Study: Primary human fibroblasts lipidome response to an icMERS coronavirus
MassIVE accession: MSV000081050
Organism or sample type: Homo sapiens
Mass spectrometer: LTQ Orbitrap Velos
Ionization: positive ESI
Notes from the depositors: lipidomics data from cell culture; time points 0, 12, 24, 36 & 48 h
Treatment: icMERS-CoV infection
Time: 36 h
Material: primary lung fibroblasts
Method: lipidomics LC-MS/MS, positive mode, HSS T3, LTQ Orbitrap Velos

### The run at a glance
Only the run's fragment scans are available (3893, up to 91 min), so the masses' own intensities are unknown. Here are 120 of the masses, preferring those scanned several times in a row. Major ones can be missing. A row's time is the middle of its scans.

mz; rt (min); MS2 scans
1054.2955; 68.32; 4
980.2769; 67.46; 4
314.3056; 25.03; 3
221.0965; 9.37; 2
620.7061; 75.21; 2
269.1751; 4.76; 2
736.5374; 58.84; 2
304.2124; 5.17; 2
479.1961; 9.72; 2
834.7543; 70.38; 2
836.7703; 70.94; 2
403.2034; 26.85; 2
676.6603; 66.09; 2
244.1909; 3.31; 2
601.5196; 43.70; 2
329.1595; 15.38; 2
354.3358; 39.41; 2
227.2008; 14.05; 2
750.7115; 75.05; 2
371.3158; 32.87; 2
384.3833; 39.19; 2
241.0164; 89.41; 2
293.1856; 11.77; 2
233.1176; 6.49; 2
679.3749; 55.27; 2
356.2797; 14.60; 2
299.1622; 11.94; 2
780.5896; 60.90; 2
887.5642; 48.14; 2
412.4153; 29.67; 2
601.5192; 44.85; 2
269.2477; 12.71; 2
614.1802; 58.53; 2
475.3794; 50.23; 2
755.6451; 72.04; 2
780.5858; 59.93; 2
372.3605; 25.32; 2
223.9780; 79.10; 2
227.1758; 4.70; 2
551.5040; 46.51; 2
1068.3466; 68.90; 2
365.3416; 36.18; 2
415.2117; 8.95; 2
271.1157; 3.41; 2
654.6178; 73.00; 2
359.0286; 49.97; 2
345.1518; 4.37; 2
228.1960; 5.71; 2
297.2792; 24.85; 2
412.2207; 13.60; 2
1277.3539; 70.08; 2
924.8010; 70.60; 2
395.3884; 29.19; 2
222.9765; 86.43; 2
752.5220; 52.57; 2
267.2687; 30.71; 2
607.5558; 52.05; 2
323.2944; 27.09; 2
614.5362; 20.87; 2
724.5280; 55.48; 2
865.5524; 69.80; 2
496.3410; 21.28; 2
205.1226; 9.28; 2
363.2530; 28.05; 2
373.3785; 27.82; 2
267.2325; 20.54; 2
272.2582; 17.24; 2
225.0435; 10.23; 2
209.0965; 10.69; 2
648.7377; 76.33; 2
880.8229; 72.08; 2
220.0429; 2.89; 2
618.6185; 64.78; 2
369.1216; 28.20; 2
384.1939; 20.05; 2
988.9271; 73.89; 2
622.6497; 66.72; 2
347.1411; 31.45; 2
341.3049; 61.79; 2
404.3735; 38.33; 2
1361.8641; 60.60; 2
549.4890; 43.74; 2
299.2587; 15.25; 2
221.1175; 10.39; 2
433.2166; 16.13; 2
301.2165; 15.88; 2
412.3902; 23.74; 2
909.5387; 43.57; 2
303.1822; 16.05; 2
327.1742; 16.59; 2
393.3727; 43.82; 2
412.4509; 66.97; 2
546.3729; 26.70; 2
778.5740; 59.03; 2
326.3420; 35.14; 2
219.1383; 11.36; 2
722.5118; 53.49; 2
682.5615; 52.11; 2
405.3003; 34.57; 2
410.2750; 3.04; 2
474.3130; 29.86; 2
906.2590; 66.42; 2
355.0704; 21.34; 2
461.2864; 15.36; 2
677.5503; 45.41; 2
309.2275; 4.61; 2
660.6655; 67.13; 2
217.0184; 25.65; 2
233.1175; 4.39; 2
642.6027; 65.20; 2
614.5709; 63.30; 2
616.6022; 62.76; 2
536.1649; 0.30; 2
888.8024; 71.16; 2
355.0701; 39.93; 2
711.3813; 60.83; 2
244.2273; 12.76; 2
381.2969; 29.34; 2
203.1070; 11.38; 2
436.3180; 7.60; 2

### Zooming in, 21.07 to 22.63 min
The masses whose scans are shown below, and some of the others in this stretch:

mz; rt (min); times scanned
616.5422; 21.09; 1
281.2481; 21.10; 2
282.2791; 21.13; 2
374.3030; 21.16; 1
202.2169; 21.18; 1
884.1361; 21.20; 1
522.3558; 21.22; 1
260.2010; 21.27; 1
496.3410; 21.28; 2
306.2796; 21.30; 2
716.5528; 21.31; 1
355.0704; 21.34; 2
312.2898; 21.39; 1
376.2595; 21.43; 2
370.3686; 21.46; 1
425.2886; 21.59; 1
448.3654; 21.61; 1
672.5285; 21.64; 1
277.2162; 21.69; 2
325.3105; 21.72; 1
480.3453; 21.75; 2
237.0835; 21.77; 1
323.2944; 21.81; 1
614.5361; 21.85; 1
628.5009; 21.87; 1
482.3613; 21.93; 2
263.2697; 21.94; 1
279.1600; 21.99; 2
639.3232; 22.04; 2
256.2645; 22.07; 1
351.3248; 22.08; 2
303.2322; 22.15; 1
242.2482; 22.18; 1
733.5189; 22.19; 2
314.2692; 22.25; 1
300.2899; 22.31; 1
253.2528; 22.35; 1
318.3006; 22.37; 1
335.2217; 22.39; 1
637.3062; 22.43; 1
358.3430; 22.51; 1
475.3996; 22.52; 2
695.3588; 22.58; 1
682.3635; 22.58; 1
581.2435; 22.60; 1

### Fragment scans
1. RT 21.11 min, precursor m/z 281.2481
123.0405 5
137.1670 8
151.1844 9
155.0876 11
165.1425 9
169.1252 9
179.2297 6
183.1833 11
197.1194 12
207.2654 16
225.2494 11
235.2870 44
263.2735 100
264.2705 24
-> Ion formula C18H33O2+; adduct and structure open. A better scan would help confirm this. Much of the strong signal is not assigned to this ion.

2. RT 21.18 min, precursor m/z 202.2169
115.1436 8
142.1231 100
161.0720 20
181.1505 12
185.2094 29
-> Best ion formula, uncertain: C12H28NO+. Much of the strong signal is not assigned to this ion.

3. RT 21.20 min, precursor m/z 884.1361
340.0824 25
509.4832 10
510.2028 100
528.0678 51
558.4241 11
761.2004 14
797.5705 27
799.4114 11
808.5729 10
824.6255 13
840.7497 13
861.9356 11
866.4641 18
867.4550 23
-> Best ion formula, uncertain: C25H41N7O20P3S+. A better scan would help confirm this. (p = 0.72)

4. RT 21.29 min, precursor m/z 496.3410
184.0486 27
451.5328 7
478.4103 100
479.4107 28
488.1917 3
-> Ion formula C24H51NO7P+; adduct and structure open. A better scan would help confirm this. Much of the strong signal is not assigned to this ion.

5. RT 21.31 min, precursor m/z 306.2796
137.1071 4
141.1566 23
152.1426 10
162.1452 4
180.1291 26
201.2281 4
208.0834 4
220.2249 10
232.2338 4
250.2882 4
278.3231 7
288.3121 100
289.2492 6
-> Best ion formula, uncertain: C20H36NO+. Much of the strong signal is not assigned to this ion.

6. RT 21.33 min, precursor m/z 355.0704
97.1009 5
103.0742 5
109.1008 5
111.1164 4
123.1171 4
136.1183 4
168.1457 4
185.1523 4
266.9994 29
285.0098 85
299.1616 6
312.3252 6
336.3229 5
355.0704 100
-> Reads as siloxane background ion. A better scan would help confirm this. (p = 0.93)

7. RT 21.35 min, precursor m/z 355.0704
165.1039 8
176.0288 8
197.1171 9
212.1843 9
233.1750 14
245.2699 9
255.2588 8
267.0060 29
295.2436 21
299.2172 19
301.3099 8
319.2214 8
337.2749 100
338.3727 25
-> Reads as siloxane background ion. A better scan would help confirm this. (p = 0.93)

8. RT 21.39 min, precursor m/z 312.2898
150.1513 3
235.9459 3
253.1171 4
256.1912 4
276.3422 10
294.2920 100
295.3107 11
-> Best ion formula, uncertain: C19H38NO2+. Much of the strong signal is not assigned to this ion.

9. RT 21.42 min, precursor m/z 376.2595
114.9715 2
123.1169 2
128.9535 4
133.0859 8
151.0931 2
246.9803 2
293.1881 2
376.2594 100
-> C21H34N3O3+; most likely C21H33N3O3 as [M+H]+. No structure assigned. A better scan would help confirm this. (p = 0.79).
Candidates for C21H33N3O3 [M+H]+, with the chance of each: CC(C)(C)C(=O)Nc1cc(NC(=O)C(C)(C)C)cc(NC(=O)C(C)(C)C)c1 0.36; CCC1C=CCCC2(CC3CCC4CC5(NC(=N2)N34)OC(C)CCC5O)O1 0.03; something else 0.61
Fragment ions: 376.2594: precursor; 293.1881: C19H23N3+•; 123.1169: C9H15+

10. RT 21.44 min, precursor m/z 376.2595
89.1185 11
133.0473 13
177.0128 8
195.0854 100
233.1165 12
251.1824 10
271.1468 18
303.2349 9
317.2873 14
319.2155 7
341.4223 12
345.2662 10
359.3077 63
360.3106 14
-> Best ion formula, uncertain: C21H34N3O3+. A better scan would help confirm this. Much of the strong signal is not assigned to this ion.

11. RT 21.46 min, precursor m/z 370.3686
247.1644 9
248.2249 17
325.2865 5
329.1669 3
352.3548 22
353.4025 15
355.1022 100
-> Best ion formula, uncertain: C23H48NO2+. Much of the strong signal is not assigned to this ion.

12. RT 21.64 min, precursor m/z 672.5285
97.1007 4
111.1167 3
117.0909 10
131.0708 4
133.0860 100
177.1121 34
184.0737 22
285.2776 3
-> Tentatively CCCCCCCCCCCCCCOCCOCCOCCOCCOCCOCCOCCOCCOCCOCCO or a related isomer (C34H70O11, [M+NH4]+). (p = 0.52). Likely class: Organooxygen compounds.
Candidates for C34H70O11 [M+NH4]+, with the chance of each: CCCCCCCCCCCCCCOCCOCCOCCOCCOCCOCCOCCOCCOCCOCCO 0.38; something else 0.62
Fragment ions: 177.1121: C8H17O4+; 133.0860: C6H13O3+; 117.0909: C6H13O2+; 97.1007: C7H13+

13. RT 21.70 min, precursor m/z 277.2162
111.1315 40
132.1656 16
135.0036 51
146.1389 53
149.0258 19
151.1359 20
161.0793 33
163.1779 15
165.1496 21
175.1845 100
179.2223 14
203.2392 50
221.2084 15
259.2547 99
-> Ion formula C18H29O2+; adduct and structure open. A better scan would help confirm this. Much of the strong signal is not assigned to this ion.

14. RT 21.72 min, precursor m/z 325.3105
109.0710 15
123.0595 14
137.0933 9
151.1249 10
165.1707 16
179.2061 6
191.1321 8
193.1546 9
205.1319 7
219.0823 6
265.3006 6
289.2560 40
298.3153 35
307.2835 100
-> Ion formula C21H41O2+; adduct and structure open. A better scan would help confirm this. Much of the strong signal is not assigned to this ion.

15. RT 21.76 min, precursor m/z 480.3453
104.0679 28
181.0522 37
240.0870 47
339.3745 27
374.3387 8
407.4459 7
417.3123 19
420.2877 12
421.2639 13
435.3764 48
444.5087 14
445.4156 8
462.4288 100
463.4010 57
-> Ion formula C24H51NO6P+; adduct and structure open. A better scan would help confirm this.

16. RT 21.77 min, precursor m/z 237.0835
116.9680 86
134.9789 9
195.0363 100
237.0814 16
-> Reads as inorganic or metal-containing ion. (p = 0.93)

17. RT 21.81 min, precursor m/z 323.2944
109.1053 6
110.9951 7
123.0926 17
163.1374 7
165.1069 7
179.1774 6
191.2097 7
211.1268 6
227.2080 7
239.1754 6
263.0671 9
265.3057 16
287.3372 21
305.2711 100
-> Ion formula C21H39O2+; adduct and structure open. A better scan would help confirm this. Much of the strong signal is not assigned to this ion.

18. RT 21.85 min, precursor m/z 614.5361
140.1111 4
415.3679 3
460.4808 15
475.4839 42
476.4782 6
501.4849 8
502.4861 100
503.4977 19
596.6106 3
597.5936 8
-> Best ion formula, uncertain: C36H72NO6+. A better scan would help confirm this.

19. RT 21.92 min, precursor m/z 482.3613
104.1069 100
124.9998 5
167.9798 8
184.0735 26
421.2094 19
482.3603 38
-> Likely the lipid LPC O-16:0 (C24H52NO6P, [M+H]+). (p = 0.82).
Fragment ions: 482.3603: precursor; 184.0735: C5H15NO4P+; 124.9998: C2H6O4P+; 104.1069: C5H14NO+

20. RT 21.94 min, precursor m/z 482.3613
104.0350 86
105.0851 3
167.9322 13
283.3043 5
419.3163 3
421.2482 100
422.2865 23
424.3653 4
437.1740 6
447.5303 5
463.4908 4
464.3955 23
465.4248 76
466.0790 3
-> Best ion formula, uncertain: C24H53NO6P+. A better scan would help confirm this. Much of the strong signal is not assigned to this ion.

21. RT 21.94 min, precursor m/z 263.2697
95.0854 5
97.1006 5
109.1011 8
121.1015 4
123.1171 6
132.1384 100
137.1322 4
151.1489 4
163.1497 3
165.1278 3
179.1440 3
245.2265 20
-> Best ion formula, uncertain: C14H35N2O2+. A better scan would help confirm this. (p = 0.73).
Fragment ions: 137.1322: C10H17+; 132.1384: C7H18NO+ (C7H17NO lost); 123.1171: C9H15+; 121.1015: C9H13+; 109.1011: C8H13+; 97.1006: C7H13+; 95.0854: C7H11+

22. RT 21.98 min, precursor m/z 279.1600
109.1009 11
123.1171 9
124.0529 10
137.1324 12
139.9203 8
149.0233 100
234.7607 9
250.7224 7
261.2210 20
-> C16H23O4+; most likely C16H22O4 as [M+H]+. No structure assigned. (p = 0.94). Likely class: Benzene and substituted derivatives.
Fragment ions: 149.0233: C8H5O3+ (C8H18O lost); 137.1324: C10H17+ (C6H6O4 lost); 123.1171: C9H15+ (C7H8O4 lost); 109.1009: C8H13+ (C8H10O4 lost)

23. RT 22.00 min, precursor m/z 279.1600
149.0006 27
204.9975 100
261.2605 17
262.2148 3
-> Ion formula C16H23O4+; adduct and structure open. A better scan would help confirm this. Much of the strong signal is not assigned to this ion.

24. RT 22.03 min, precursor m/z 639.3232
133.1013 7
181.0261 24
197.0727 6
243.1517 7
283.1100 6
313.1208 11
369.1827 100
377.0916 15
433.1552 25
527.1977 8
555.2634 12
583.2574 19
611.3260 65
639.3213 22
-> Mass differences fit CO to 611.3260. Fragments with one fitting formula: 133.1013 C10H13+. Formula: undetermined. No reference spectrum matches.

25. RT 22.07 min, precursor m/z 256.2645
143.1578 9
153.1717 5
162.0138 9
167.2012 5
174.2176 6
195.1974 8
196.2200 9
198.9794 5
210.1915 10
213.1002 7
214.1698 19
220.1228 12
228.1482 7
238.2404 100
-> Best ion formula, uncertain: C16H34NO+. A better scan would help confirm this. Much of the strong signal is not assigned to this ion.

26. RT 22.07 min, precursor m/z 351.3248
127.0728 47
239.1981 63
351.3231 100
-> C19H39N6+; most likely C19H38N6 as [M+H]+. No structure assigned. (p = 0.80).
Candidates for C19H38N6 [M+H]+, with the chance of each: CC(C)(C)CC(C)(C)Nc1nc(N)nc(NC(C)(C)CC(C)(C)C)n1 (in silico) 0.18; something else 0.82
Fragment ions: 351.3231: precursor; 239.1981: C11H23N6+ (C8H16 lost)

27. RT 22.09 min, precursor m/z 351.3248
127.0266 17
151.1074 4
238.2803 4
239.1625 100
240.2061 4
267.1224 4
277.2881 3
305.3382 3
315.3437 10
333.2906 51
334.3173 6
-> Best ion formula, uncertain: C19H39N6+. A better scan would help confirm this. Much of the strong signal is not assigned to this ion.

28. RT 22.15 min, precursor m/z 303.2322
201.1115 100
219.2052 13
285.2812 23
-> Ion formula C20H31O2+; adduct and structure open. A better scan would help confirm this. Much of the strong signal is not assigned to this ion.

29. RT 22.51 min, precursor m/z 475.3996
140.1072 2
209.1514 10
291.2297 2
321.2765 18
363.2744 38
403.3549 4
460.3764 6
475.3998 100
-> Tentative formulas, best first: C28H51N4O2+ 0.32. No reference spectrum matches.

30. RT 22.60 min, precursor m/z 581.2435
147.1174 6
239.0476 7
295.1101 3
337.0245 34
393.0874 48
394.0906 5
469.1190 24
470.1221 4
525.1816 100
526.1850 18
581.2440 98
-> Mass differences fit C4H8 to 525.1816. Fragments with one fitting formula: 147.1174 C11H15+. Formula: undetermined. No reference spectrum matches.

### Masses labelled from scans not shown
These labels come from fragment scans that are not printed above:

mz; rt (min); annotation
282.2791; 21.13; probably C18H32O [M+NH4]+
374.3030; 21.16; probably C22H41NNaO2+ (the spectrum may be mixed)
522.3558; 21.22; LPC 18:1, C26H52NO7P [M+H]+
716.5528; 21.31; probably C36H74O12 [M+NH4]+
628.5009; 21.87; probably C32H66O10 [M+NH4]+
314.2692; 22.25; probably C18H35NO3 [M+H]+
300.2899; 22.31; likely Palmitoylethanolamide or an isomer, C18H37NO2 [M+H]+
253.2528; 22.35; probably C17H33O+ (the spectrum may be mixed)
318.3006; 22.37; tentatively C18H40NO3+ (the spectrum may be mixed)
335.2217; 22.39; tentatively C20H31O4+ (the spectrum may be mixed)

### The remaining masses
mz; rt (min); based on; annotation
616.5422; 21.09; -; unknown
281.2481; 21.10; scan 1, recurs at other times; probably C18H33O2+ (the spectrum may be mixed) (perhaps background, or a peak's tail)
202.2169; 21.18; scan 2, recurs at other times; tentatively C12H28NO+ (the spectrum may be mixed) (perhaps background, or a peak's tail)
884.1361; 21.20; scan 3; tentatively C25H41N7O20P3S+
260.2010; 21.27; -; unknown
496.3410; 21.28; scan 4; probably C24H51NO7P+ (the spectrum may be mixed)
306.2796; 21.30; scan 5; tentatively C20H36NO+ (the spectrum may be mixed)
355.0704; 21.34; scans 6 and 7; probably a siloxane background ion
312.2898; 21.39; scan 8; tentatively C19H38NO2+ (the spectrum may be mixed)
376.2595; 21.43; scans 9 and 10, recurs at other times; probably C21H33N3O3 [M+H]+ (perhaps background, or a peak's tail)
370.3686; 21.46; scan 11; tentatively C23H48NO2+ (the spectrum may be mixed)
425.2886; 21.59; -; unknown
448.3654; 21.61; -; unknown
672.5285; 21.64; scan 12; tentatively CCCCCCCCCCCCCCOCCOCCOCCOCCOCCOCCOCCOCCOCCOCCO or an isomer, C34H70O11 [M+NH4]+, usually a lab contaminant
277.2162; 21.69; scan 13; probably C18H29O2+ (the spectrum may be mixed)
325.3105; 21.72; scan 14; probably C21H41O2+ (the spectrum may be mixed)
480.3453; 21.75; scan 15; probably C24H51NO6P+
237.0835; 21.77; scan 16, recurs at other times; probably an inorganic or metal-containing ion (perhaps background, or a peak's tail)
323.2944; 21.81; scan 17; probably C21H39O2+ (the spectrum may be mixed)
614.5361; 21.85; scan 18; tentatively C36H72NO6+
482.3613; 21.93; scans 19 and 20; likely LPC O-16:0, C24H52NO6P [M+H]+
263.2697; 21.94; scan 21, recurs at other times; tentatively C14H35N2O2+ (perhaps background, or a peak's tail)
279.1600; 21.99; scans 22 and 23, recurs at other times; probably C16H22O4 [M+H]+ (perhaps background, or a peak's tail)
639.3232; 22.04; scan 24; unknown
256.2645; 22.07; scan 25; tentatively C16H34NO+ (the spectrum may be mixed)
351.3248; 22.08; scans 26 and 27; probably C19H38N6 [M+H]+
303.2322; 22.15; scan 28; probably C20H31O2+ (the spectrum may be mixed)
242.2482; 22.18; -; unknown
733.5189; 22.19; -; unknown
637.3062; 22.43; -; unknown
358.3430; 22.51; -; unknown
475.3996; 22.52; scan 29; unknown
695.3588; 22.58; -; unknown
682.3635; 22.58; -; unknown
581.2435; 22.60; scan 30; unknown